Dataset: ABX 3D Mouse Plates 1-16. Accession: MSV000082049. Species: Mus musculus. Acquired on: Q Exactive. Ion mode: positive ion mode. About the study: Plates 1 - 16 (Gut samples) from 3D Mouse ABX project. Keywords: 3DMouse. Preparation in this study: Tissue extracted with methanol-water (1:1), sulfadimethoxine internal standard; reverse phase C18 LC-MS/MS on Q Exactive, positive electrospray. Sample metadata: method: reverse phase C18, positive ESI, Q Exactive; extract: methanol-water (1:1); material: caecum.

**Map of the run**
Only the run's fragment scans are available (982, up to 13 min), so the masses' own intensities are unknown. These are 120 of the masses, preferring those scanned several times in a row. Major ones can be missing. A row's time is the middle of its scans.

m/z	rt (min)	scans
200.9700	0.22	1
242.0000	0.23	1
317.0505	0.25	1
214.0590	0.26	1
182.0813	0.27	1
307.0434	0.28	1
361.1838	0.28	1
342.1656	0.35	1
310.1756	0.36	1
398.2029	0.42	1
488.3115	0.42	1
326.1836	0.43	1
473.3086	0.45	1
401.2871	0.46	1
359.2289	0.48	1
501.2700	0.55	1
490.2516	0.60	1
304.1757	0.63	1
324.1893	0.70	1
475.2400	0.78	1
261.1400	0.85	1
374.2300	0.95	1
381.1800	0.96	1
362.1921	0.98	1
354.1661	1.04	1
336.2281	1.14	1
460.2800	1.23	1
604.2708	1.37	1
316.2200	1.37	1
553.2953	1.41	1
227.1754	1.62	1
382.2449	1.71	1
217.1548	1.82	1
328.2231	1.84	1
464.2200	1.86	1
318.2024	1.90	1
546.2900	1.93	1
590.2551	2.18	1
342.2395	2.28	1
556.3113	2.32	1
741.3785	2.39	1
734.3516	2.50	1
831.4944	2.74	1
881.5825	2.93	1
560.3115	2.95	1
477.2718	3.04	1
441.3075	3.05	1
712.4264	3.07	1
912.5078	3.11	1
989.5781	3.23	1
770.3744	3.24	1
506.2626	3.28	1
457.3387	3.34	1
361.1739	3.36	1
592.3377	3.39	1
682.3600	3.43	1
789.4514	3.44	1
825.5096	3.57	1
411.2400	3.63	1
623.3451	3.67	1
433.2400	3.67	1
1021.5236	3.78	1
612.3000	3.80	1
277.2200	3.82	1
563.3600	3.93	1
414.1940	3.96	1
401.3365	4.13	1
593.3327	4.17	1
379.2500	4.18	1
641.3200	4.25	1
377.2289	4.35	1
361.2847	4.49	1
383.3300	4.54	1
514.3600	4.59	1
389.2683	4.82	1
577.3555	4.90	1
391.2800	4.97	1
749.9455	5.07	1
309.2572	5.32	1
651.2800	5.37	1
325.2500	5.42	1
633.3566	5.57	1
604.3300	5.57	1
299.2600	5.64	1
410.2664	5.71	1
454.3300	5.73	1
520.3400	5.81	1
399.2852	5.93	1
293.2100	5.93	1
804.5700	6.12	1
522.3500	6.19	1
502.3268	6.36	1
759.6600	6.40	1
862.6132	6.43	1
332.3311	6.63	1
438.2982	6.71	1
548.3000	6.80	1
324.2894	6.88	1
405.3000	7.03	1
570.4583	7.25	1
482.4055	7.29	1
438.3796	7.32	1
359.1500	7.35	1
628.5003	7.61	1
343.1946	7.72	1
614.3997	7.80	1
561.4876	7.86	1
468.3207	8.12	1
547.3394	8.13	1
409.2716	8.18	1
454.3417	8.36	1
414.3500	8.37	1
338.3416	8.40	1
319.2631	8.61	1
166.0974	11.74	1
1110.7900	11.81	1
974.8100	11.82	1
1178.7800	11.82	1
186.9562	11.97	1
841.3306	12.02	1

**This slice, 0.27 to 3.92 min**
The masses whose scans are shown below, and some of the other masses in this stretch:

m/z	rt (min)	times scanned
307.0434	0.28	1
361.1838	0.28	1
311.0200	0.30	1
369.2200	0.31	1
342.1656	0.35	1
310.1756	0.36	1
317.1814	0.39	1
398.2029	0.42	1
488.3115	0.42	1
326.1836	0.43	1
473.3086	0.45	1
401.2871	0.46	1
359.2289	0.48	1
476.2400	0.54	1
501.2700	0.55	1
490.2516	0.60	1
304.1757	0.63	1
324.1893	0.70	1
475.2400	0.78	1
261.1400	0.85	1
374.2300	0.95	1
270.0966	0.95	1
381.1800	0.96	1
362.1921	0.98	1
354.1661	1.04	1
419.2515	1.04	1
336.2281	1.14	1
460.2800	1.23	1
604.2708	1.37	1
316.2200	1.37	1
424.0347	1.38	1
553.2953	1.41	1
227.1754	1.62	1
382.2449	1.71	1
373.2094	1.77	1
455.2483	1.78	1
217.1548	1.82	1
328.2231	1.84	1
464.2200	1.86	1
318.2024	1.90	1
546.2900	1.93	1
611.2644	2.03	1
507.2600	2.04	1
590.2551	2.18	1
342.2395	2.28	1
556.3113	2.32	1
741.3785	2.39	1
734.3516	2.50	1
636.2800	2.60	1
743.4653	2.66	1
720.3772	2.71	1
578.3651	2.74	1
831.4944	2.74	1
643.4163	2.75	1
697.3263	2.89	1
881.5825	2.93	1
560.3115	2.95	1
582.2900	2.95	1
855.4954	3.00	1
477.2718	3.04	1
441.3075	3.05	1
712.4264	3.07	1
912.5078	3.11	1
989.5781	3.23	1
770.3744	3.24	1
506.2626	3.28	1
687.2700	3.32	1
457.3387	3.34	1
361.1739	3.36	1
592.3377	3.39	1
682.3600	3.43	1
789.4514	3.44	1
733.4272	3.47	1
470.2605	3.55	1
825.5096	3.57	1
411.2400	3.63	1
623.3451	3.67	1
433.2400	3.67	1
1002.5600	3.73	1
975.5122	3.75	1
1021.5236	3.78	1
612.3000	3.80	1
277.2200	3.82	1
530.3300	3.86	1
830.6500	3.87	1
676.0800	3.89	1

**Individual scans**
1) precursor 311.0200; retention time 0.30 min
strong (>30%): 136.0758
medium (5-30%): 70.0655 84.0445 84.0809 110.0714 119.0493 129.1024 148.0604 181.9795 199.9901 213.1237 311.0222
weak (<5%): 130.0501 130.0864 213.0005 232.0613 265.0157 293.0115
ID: Fragments with one fitting formula: 110.0714 C5H8N3+, 84.0809 C5H10N+, 84.0445 C4H6NO+, 70.0655 C4H8N+. Often a marker: 84.0809 (lysine or pipecolate immonium); isomers are possible. Formula: undetermined. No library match.

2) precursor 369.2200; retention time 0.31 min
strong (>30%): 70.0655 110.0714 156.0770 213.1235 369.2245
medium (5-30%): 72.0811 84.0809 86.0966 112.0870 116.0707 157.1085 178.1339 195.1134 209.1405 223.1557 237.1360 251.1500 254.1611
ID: Fragments with one fitting formula: 157.1085 C6H13N4O+, 156.0770 C6H10N3O2+, 116.0707 C5H10NO2+, 112.0870 C5H10N3+, 110.0714 C5H8N3+, 86.0966 C5H12N+, 84.0809 C5H10N+, 72.0811 C4H10N+, 70.0655 C4H8N+. Often a marker: 110.0714 (histidine immonium), 86.0966 (leucine or isoleucine immonium), 70.0655 (proline immonium); isomers are possible. Formula: undetermined. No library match.

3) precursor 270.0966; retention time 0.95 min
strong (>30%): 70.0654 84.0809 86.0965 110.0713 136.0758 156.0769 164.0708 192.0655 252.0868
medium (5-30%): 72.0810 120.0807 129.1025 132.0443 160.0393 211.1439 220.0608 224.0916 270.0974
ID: Best ion formula, uncertain: C12H16NO6+. (p = 0.89).
Assigned peaks:
  m/z 270.0974 precursor
  m/z 252.0868 C12H14NO5+ (H2O lost)
  m/z 224.0916 C11H14NO4+ (CH2O2 lost)
  m/z 220.0608 C11H10NO4+
  m/z 192.0655 C10H10NO3+ (C2H6O3 lost)
  m/z 164.0708 C9H10NO2+
  m/z 160.0393 C9H6NO2+
  m/z 136.0758 C8H10NO+
  m/z 132.0443 C8H6NO+
  m/z 120.0807 C8H10N+
  m/z 86.0965 C5H12N+
  m/z 84.0809 C5H10N+
  m/z 72.0810 C4H10N+
  m/z 70.0654 C4H8N+

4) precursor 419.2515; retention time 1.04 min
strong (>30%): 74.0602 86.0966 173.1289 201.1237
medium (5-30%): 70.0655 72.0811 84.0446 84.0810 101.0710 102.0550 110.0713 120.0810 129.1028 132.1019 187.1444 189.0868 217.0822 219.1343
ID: Best ion formula, uncertain: C18H35N4O7+. (p = 0.69).
Assigned peaks:
  m/z 219.1343 C9H19N2O4+
  m/z 217.0822 C8H13N2O5+
  m/z 201.1237 C9H17N2O3+
  m/z 189.0868 C7H13N2O4+
  m/z 187.1444 C9H19N2O2+
  m/z 173.1289 C8H17N2O2+
  m/z 132.1019 C6H14NO2+
  m/z 120.0810 C8H10N+
  m/z 110.0713 C5H8N3+
  m/z 102.0550 C4H8NO2+
  m/z 101.0710 C4H9N2O+
  m/z 86.0966 C5H12N+
  m/z 84.0810 C5H10N+
  m/z 84.0446 C4H6NO+
  m/z 74.0602 C3H8NO+
  m/z 72.0811 C4H10N+
  m/z 70.0655 C4H8N+

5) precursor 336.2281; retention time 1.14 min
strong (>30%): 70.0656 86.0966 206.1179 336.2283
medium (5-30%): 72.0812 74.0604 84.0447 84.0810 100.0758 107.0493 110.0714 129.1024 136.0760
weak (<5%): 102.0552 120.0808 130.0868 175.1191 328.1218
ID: C18H30N3O3+; most likely C18H29N3O3 as [M+H]+. No structure assigned. (p = 0.76).
Structure candidates for C18H29N3O3 [M+H]+, most likely first:
  15% CC(=O)NCCCCNCCCNC(=O)CCc1ccc(O)cc1 (in silico)
  3% CC(=O)NCCCNCCCCNC(=O)CCc1ccc(O)cc1 (in silico)
  82% not listed
Assigned peaks:
  m/z 336.2283 precursor
  m/z 206.1179 C12H16NO2+
  m/z 136.0760 C8H10NO+
  m/z 130.0868 C6H12NO2+
  m/z 120.0808 C8H10N+
  m/z 110.0714 C5H8N3+
  m/z 107.0493 C7H7O+
  m/z 102.0552 C4H8NO2+
  m/z 100.0758 C5H10NO+
  m/z 86.0966 C5H12N+
  m/z 84.0810 C5H10N+
  m/z 84.0447 C4H6NO+
  m/z 74.0604 C3H8NO+
  m/z 72.0812 C4H10N+
  m/z 70.0656 C4H8N+

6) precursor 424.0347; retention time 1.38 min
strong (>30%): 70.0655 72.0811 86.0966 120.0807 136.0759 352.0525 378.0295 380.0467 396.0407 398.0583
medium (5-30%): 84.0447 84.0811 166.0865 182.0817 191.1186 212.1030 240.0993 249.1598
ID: Neutral losses: CO to 396.0407, CH2O2 to 378.0295. Formula candidates: C13H14NO15+ 0.66. Under C13H14NO15+: peaks explained: 396.0407 C12H14NO14+, 380.0467 C12H14NO13+, 378.0295 C12H12NO13+, 352.0525 C11H14NO12+, 136.0759 C8H10NO+, 84.0811 C5H10N+, 84.0447 C4H6NO+, 70.0655 C4H8N+. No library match.

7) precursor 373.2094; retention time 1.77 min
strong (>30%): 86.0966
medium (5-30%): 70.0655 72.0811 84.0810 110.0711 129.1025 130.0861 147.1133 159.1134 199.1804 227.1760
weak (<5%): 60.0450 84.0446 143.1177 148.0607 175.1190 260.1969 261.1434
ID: Best ion formula, uncertain: C16H29N4O6+. This ion alone may not settle the call. (p = 0.66).
Assigned peaks:
  m/z 227.1760 C12H23N2O2+
  m/z 199.1804 C11H23N2O+
  m/z 159.1134 C7H15N2O2+
  m/z 147.1133 C6H15N2O2+
  m/z 130.0861 C6H12NO2+
  m/z 110.0711 C5H8N3+
  m/z 86.0966 C5H12N+
  m/z 84.0810 C5H10N+
  m/z 84.0446 C4H6NO+
  m/z 72.0811 C4H10N+
  m/z 70.0655 C4H8N+

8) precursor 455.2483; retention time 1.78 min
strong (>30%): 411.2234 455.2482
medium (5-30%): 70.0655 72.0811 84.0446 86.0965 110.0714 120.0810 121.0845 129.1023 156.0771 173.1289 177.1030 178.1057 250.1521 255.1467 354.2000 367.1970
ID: C19H36N4NaO7+; most likely C19H36N4O7 as [M+Na]+. No structure assigned. This ion alone may not settle the call. (p = 0.75).
Assigned peaks:
  m/z 455.2482 precursor
  m/z 354.2000 C15H29N3NaO5+
  m/z 255.1467 C13H21NO4+•
  m/z 250.1521 C11H21N3NaO2+
  m/z 177.1030 C10H13N2O+
  m/z 173.1289 C8H17N2O2+
  m/z 156.0771 C6H10N3O2+
  m/z 120.0810 C8H10N+
  m/z 110.0714 C5H8N3+
  m/z 86.0965 C5H12N+
  m/z 84.0446 C4H6NO+
  m/z 72.0811 C4H10N+
  m/z 70.0655 C4H8N+

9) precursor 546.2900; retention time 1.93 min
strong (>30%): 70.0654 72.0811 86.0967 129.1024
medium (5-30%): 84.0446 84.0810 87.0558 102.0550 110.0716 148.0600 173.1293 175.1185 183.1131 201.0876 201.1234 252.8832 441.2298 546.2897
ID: Best ion formula, uncertain: C25H41N5NaO7+. This ion alone may not settle the call. (p = 0.80).
Assigned peaks:
  m/z 546.2897 precursor
  m/z 201.1234 C9H17N2O3+
  m/z 201.0876 C8H13N2O4+
  m/z 183.1131 C9H15N2O2+
  m/z 175.1185 C6H15N4O2+
  m/z 110.0716 C5H8N3+
  m/z 102.0550 C4H8NO2+
  m/z 87.0558 C3H7N2O+
  m/z 86.0967 C5H12N+
  m/z 84.0810 C5H10N+
  m/z 84.0446 C4H6NO+
  m/z 72.0811 C4H10N+
  m/z 70.0654 C4H8N+

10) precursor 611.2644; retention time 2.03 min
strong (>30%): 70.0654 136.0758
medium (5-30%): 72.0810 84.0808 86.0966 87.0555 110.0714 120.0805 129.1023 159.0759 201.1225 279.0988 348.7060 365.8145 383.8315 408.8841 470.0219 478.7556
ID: C24H40N6NaO11+; most likely C24H40N6O11 as [M+Na]+. No structure assigned. This ion alone may not settle the call. (p = 0.79).
Assigned peaks:
  m/z 159.0759 C6H11N2O3+
  m/z 136.0758 C8H10NO+
  m/z 120.0805 C8H10N+
  m/z 110.0714 C5H8N3+
  m/z 87.0555 C3H7N2O+
  m/z 86.0966 C5H12N+
  m/z 84.0808 C5H10N+
  m/z 72.0810 C4H10N+
  m/z 70.0654 C4H8N+

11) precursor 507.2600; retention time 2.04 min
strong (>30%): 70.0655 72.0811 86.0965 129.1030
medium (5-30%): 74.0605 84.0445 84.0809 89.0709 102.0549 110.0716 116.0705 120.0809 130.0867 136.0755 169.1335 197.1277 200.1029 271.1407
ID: Fragments with one fitting formula: 169.1335 C9H17N2O+, 136.0755 C8H10NO+, 130.0867 C6H12NO2+, 120.0809 C8H10N+, 116.0705 C5H10NO2+, 110.0716 C5H8N3+, 102.0549 C4H8NO2+, 89.0709 C3H9N2O+, 86.0965 C5H12N+, 84.0809 C5H10N+, 84.0445 C4H6NO+, 74.0605 C3H8NO+, 72.0811 C4H10N+, 70.0655 C4H8N+. Often a marker: 120.0809 (phenylalanine immonium), 110.0716 (histidine immonium), 86.0965 (leucine or isoleucine immonium); isomers are possible. Formula candidates: C28H35N4O5+ 0.16. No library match.

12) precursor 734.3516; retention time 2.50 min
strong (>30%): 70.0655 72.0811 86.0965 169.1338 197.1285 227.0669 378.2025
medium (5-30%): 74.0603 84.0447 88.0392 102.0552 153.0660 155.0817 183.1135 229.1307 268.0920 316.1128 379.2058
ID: Fragments with one fitting formula: 169.1338 C9H17N2O+, 155.0817 C7H11N2O2+, 153.0660 C7H9N2O2+, 102.0552 C4H8NO2+, 88.0392 C3H6NO2+, 86.0965 C5H12N+, 84.0447 C4H6NO+, 74.0603 C3H8NO+, 72.0811 C4H10N+, 70.0655 C4H8N+. Often a marker: 86.0965 (leucine or isoleucine immonium), 70.0655 (proline immonium); isomers are possible. Formula: undetermined. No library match.

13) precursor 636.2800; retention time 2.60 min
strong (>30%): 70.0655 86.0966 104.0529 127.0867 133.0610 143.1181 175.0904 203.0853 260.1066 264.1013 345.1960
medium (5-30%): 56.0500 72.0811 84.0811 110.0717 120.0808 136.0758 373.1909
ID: Fragments with one fitting formula: 143.1181 C7H15N2O+, 136.0758 C8H10NO+, 127.0867 C6H11N2O+, 120.0808 C8H10N+, 110.0717 C5H8N3+, 86.0966 C5H12N+, 84.0811 C5H10N+, 72.0811 C4H10N+, 70.0655 C4H8N+, 56.0500 C3H6N+. Often a marker: 110.0717 (histidine immonium), 86.0966 (leucine or isoleucine immonium), 70.0655 (proline immonium); isomers are possible. Formula: undetermined. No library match.

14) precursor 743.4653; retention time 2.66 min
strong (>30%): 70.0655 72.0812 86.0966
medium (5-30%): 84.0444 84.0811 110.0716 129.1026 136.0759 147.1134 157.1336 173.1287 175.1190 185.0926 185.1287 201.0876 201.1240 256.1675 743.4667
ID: Best ion formula, uncertain: C34H63N8O10+. (p = 0.55).
Assigned peaks:
  m/z 743.4667 precursor
  m/z 201.1240 C9H17N2O3+
  m/z 185.1287 C9H17N2O2+
  m/z 185.0926 C8H13N2O3+
  m/z 175.1190 C6H15N4O2+
  m/z 173.1287 C8H17N2O2+
  m/z 157.1336 C8H17N2O+
  m/z 147.1134 C6H15N2O2+
  m/z 136.0759 C8H10NO+
  m/z 110.0716 C5H8N3+
  m/z 86.0966 C5H12N+
  m/z 84.0811 C5H10N+
  m/z 84.0444 C4H6NO+
  m/z 72.0812 C4H10N+
  m/z 70.0655 C4H8N+

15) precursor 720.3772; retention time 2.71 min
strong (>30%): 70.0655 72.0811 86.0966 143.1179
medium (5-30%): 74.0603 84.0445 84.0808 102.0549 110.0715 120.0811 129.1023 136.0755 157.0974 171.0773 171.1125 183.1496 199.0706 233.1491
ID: Fragments with one fitting formula: 157.0974 C7H13N2O2+, 143.1179 C7H15N2O+, 136.0755 C8H10NO+, 120.0811 C8H10N+, 110.0715 C5H8N3+, 102.0549 C4H8NO2+, 86.0966 C5H12N+, 84.0808 C5H10N+, 84.0445 C4H6NO+, 74.0603 C3H8NO+, 72.0811 C4H10N+, 70.0655 C4H8N+. Often a marker: 136.0755 (tyrosine immonium), 110.0715 (histidine immonium), 86.0966 (leucine or isoleucine immonium); isomers are possible. Formula: undetermined. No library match.

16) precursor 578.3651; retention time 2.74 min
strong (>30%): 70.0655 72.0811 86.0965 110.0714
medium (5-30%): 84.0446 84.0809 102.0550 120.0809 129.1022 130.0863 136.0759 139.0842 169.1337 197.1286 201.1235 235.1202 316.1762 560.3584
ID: Fragments with one fitting formula: 169.1337 C9H17N2O+, 136.0759 C8H10NO+, 130.0863 C6H12NO2+, 120.0809 C8H10N+, 110.0714 C5H8N3+, 102.0550 C4H8NO2+, 86.0965 C5H12N+, 84.0809 C5H10N+, 84.0446 C4H6NO+, 72.0811 C4H10N+, 70.0655 C4H8N+. Often a marker: 136.0759 (tyrosine immonium), 120.0809 (phenylalanine immonium), 110.0714 (histidine immonium); isomers are possible. Formula candidates: C27H52N3O10+ 0.19. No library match.

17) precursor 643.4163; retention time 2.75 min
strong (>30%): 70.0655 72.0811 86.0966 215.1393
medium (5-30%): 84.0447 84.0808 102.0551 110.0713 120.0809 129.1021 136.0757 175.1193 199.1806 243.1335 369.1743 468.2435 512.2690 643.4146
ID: Fragments with one fitting formula: 136.0757 C8H10NO+, 120.0809 C8H10N+, 110.0713 C5H8N3+, 102.0551 C4H8NO2+, 86.0966 C5H12N+, 84.0808 C5H10N+, 84.0447 C4H6NO+, 72.0811 C4H10N+, 70.0655 C4H8N+. Often a marker: 110.0713 (histidine immonium), 86.0966 (leucine or isoleucine immonium), 70.0655 (proline immonium); isomers are possible. Formula: undetermined. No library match.

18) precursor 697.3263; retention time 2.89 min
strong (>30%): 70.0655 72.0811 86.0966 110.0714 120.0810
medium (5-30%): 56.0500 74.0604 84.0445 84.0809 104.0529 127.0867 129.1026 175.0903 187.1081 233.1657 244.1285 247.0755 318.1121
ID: Fragments with one fitting formula: 127.0867 C6H11N2O+, 120.0810 C8H10N+, 110.0714 C5H8N3+, 86.0966 C5H12N+, 84.0809 C5H10N+, 84.0445 C4H6NO+, 74.0604 C3H8NO+, 72.0811 C4H10N+, 70.0655 C4H8N+, 56.0500 C3H6N+. Often a marker: 120.0810 (phenylalanine immonium), 110.0714 (histidine immonium), 86.0966 (leucine or isoleucine immonium); isomers are possible. Formula: undetermined. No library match.

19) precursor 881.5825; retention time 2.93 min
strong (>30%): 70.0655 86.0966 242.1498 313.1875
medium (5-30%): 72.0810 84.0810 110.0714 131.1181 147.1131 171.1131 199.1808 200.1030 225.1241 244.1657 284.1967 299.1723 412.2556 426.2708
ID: Fragments with one fitting formula: 171.1131 C8H15N2O2+, 147.1131 C6H15N2O2+, 131.1181 C6H15N2O+, 110.0714 C5H8N3+, 86.0966 C5H12N+, 84.0810 C5H10N+, 72.0810 C4H10N+, 70.0655 C4H8N+. Often a marker: 86.0966 (leucine or isoleucine immonium), 70.0655 (proline immonium); isomers are possible. Formula: undetermined. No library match.

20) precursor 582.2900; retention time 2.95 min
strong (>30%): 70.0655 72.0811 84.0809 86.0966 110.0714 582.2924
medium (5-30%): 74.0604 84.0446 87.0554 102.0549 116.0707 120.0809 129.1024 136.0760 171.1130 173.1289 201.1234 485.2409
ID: C25H45N5NaO7S+; most likely C25H45N5O7S as [M+Na]+. No structure assigned. (p = 0.89). Class: Carboxylic acids and derivatives. This ion alone may not settle the call.
Assigned peaks:
  m/z 582.2924 precursor
  m/z 485.2409 C20H38N4NaO6S+ (C5H7NO lost)
  m/z 201.1234 C9H17N2O3+
  m/z 173.1289 C8H17N2O2+
  m/z 171.1130 C8H15N2O2+
  m/z 136.0760 C8H10NO+
  m/z 120.0809 C8H10N+
  m/z 116.0707 C5H10NO2+
  m/z 110.0714 C5H8N3+
  m/z 102.0549 C4H8NO2+
  m/z 87.0554 C3H7N2O+
  m/z 86.0966 C5H12N+
  m/z 84.0809 C5H10N+
  m/z 84.0446 C4H6NO+
  m/z 74.0604 C3H8NO+
  m/z 72.0811 C4H10N+
  m/z 70.0655 C4H8N+

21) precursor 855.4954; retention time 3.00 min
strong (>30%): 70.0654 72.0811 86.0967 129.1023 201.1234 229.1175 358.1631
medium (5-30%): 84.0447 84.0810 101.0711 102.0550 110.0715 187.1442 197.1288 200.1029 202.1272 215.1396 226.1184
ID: Fragments with one fitting formula: 110.0715 C5H8N3+, 102.0550 C4H8NO2+, 101.0711 C4H9N2O+, 86.0967 C5H12N+, 84.0810 C5H10N+, 84.0447 C4H6NO+, 72.0811 C4H10N+, 70.0654 C4H8N+. Often a marker: 86.0967 (leucine or isoleucine immonium), 84.0447 (glutamate or glutamine fragment), 70.0654 (proline immonium); isomers are possible. Formula: undetermined. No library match.

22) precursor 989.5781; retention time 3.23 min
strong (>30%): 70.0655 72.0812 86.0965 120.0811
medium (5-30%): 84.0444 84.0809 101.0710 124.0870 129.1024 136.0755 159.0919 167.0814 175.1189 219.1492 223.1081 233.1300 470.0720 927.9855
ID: Fragments with one fitting formula: 167.0814 C8H11N2O2+, 159.0919 C10H11N2+, 124.0870 C6H10N3+, 120.0811 C8H10N+, 101.0710 C4H9N2O+, 86.0965 C5H12N+, 84.0809 C5H10N+, 84.0444 C4H6NO+, 72.0812 C4H10N+, 70.0655 C4H8N+. Often a marker: 120.0811 (phenylalanine immonium), 86.0965 (leucine or isoleucine immonium), 84.0809 (lysine or pipecolate immonium); isomers are possible. Formula: undetermined. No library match.

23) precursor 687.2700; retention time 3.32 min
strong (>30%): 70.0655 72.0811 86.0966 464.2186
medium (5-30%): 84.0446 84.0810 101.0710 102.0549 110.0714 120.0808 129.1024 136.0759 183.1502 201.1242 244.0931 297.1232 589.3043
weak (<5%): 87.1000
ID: Fragments with one fitting formula: 136.0759 C8H10NO+, 120.0808 C8H10N+, 110.0714 C5H8N3+, 102.0549 C4H8NO2+, 101.0710 C4H9N2O+, 86.0966 C5H12N+, 84.0810 C5H10N+, 84.0446 C4H6NO+, 72.0811 C4H10N+, 70.0655 C4H8N+. Often a marker: 136.0759 (tyrosine immonium), 120.0808 (phenylalanine immonium), 110.0714 (histidine immonium); isomers are possible. Formula: undetermined. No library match.

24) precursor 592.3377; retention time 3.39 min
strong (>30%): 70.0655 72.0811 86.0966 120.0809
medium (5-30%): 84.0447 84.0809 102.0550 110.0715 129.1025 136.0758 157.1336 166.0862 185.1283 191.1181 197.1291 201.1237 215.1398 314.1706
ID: Best ion formula, uncertain: C26H50N5O8S+. This ion alone may not settle the call. (p = 0.55).
Assigned peaks:
  m/z 314.1706 C14H24N3O5+
  m/z 215.1398 C10H19N2O3+
  m/z 201.1237 C9H17N2O3+
  m/z 197.1291 C10H17N2O2+
  m/z 191.1181 C11H15N2O+
  m/z 185.1283 C9H17N2O2+
  m/z 166.0862 C9H12NO2+
  m/z 157.1336 C8H17N2O+
  m/z 136.0758 C8H10NO+
  m/z 120.0809 C8H10N+
  m/z 110.0715 C5H8N3+
  m/z 102.0550 C4H8NO2+
  m/z 86.0966 C5H12N+
  m/z 84.0809 C5H10N+
  m/z 84.0447 C4H6NO+
  m/z 72.0811 C4H10N+
  m/z 70.0655 C4H8N+

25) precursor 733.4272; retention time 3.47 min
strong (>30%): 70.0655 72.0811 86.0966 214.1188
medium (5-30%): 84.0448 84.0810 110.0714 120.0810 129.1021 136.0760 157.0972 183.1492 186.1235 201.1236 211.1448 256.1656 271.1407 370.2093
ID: Fragments with one fitting formula: 157.0972 C7H13N2O2+, 136.0760 C8H10NO+, 120.0810 C8H10N+, 110.0714 C5H8N3+, 86.0966 C5H12N+, 84.0810 C5H10N+, 84.0448 C4H6NO+, 72.0811 C4H10N+, 70.0655 C4H8N+. Often a marker: 136.0760 (tyrosine immonium), 120.0810 (phenylalanine immonium), 86.0966 (leucine or isoleucine immonium); isomers are possible. Formula: undetermined. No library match.

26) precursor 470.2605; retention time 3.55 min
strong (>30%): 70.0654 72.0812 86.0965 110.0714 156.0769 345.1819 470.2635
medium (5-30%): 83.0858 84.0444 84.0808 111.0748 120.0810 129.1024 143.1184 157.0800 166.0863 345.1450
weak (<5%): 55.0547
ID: Best ion formula, uncertain: C20H40NO11+. This spectrum alone may not be enough to confirm it. (p = 0.71).
Assigned peaks:
  m/z 470.2635 precursor
  m/z 166.0863 C9H12NO2+
  m/z 83.0858 C6H11+
  m/z 55.0547 C4H7+

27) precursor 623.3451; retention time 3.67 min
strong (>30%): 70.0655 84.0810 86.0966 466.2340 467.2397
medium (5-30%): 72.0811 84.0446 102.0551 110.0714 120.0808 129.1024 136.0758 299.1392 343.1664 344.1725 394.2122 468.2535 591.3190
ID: Neutral losses: CH4O to 591.3190. Fragments with one fitting formula: 136.0758 C8H10NO+, 120.0808 C8H10N+, 110.0714 C5H8N3+, 102.0551 C4H8NO2+, 86.0966 C5H12N+, 84.0810 C5H10N+, 84.0446 C4H6NO+, 72.0811 C4H10N+, 70.0655 C4H8N+. Often a marker: 120.0808 (phenylalanine immonium), 86.0966 (leucine or isoleucine immonium), 84.0810 (lysine or pipecolate immonium); isomers are possible. Formula: undetermined. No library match.

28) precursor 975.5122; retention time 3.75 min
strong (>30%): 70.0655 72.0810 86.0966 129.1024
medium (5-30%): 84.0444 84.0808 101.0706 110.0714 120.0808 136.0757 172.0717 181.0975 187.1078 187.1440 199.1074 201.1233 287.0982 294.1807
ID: Fragments with one fitting formula: 172.0717 C6H10N3O3+, 136.0757 C8H10NO+, 120.0808 C8H10N+, 110.0714 C5H8N3+, 101.0706 C4H9N2O+, 86.0966 C5H12N+, 84.0808 C5H10N+, 84.0444 C4H6NO+, 72.0810 C4H10N+, 70.0655 C4H8N+. Often a marker: 120.0808 (phenylalanine immonium), 110.0714 (histidine immonium), 86.0966 (leucine or isoleucine immonium); isomers are possible. Formula: undetermined. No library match.

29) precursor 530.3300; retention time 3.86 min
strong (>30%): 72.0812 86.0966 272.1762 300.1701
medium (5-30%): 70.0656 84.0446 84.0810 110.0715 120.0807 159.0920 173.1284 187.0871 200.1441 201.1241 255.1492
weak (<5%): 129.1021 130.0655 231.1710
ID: Fragments with one fitting formula: 173.1284 C8H17N2O2+, 159.0920 C10H11N2+, 120.0807 C8H10N+, 110.0715 C5H8N3+, 86.0966 C5H12N+, 84.0810 C5H10N+, 84.0446 C4H6NO+, 72.0812 C4H10N+, 70.0656 C4H8N+. Often a marker: 159.0920 (tryptophan immonium), 120.0807 (phenylalanine immonium), 86.0966 (leucine or isoleucine immonium); isomers are possible. Formula: undetermined. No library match.

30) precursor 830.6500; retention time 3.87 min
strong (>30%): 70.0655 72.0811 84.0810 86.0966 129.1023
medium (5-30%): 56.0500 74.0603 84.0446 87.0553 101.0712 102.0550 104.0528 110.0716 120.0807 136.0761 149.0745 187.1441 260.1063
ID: Fragments with one fitting formula: 136.0761 C8H10NO+, 120.0807 C8H10N+, 110.0716 C5H8N3+, 102.0550 C4H8NO2+, 101.0712 C4H9N2O+, 87.0553 C3H7N2O+, 86.0966 C5H12N+, 84.0810 C5H10N+, 84.0446 C4H6NO+, 74.0603 C3H8NO+, 72.0811 C4H10N+, 70.0655 C4H8N+, 56.0500 C3H6N+. Often a marker: 136.0761 (tyrosine immonium), 120.0807 (phenylalanine immonium), 110.0716 (histidine immonium); isomers are possible. Formula: undetermined. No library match.

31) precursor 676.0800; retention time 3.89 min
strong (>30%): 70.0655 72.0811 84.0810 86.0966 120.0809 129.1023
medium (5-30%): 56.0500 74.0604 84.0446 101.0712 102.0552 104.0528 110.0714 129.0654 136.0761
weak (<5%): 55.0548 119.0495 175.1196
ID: Fragments with one fitting formula: 136.0761 C8H10NO+, 129.0654 C5H9N2O2+, 120.0809 C8H10N+, 110.0714 C5H8N3+, 102.0552 C4H8NO2+, 101.0712 C4H9N2O+, 86.0966 C5H12N+, 84.0810 C5H10N+, 84.0446 C4H6NO+, 74.0604 C3H8NO+, 72.0811 C4H10N+, 70.0655 C4H8N+, 56.0500 C3H6N+. Often a marker: 136.0761 (tyrosine immonium), 120.0809 (phenylalanine immonium), 110.0714 (histidine immonium); isomers are possible. Formula: undetermined. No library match.

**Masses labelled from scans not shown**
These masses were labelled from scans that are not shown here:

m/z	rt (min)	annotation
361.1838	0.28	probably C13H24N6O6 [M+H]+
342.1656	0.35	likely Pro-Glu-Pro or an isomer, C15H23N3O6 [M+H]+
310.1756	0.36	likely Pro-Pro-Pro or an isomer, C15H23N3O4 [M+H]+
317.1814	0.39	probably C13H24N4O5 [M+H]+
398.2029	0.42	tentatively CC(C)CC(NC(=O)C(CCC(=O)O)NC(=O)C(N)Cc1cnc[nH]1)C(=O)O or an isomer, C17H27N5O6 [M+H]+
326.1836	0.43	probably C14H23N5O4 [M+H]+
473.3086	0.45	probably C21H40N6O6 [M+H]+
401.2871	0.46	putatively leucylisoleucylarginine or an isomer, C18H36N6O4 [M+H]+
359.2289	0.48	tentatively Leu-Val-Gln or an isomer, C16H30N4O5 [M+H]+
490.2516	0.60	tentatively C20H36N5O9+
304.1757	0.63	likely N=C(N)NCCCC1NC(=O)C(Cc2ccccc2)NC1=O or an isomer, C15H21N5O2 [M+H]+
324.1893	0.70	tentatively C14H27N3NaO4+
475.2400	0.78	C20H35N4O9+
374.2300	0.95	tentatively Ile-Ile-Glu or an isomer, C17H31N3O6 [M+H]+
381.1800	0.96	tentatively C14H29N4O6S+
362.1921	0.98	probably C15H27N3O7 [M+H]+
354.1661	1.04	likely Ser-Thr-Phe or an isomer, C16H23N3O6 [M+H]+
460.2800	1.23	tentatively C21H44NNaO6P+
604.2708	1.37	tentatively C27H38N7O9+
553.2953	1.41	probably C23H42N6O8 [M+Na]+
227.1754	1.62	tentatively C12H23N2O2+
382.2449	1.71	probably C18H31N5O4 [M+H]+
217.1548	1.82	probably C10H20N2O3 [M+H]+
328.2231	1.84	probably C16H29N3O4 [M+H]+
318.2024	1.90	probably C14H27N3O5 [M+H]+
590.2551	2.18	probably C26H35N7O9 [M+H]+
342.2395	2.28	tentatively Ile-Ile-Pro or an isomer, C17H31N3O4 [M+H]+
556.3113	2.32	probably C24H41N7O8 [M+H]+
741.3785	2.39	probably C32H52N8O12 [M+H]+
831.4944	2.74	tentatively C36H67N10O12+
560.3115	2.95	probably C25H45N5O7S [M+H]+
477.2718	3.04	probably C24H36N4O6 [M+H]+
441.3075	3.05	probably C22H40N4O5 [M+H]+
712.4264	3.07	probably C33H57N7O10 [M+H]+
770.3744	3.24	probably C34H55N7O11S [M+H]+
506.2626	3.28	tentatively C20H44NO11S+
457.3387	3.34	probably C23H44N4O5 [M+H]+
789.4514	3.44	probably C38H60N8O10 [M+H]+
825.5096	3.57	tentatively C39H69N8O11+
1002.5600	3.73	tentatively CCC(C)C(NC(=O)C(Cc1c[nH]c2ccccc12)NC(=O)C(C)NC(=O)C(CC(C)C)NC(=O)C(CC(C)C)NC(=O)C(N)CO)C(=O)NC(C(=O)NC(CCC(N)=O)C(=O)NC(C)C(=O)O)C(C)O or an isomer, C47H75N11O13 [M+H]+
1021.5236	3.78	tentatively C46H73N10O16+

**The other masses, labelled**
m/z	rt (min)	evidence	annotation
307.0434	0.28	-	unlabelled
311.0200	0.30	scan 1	unlabelled
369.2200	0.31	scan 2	unlabelled
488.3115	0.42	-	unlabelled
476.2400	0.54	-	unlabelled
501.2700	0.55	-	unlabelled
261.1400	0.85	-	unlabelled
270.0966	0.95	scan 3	tentatively C12H16NO6+
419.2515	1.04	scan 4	tentatively C18H35N4O7+
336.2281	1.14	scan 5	probably C18H29N3O3 [M+H]+
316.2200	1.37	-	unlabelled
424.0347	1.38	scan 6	unlabelled
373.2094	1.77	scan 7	tentatively C16H29N4O6+
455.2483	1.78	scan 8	probably C19H36N4O7 [M+Na]+
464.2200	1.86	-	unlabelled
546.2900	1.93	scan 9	tentatively C25H41N5NaO7+
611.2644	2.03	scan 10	probably C24H40N6O11 [M+Na]+
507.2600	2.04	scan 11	unlabelled
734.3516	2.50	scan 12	unlabelled
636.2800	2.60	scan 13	unlabelled
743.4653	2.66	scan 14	tentatively C34H63N8O10+
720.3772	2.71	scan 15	unlabelled
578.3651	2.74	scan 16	unlabelled
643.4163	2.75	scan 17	unlabelled
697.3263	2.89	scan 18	unlabelled
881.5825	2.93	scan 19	unlabelled
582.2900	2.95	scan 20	probably C25H45N5O7S [M+Na]+
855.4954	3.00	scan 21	unlabelled
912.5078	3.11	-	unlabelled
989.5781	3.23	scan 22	unlabelled
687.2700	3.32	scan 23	unlabelled
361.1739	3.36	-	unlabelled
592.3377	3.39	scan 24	tentatively C26H50N5O8S+
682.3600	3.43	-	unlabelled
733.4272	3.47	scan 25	unlabelled
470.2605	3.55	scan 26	tentatively C20H40NO11+
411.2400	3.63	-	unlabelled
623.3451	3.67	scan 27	unlabelled
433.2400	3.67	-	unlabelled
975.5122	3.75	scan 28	unlabelled
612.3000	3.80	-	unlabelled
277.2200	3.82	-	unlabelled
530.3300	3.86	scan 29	unlabelled
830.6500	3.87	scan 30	unlabelled
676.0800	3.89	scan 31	unlabelled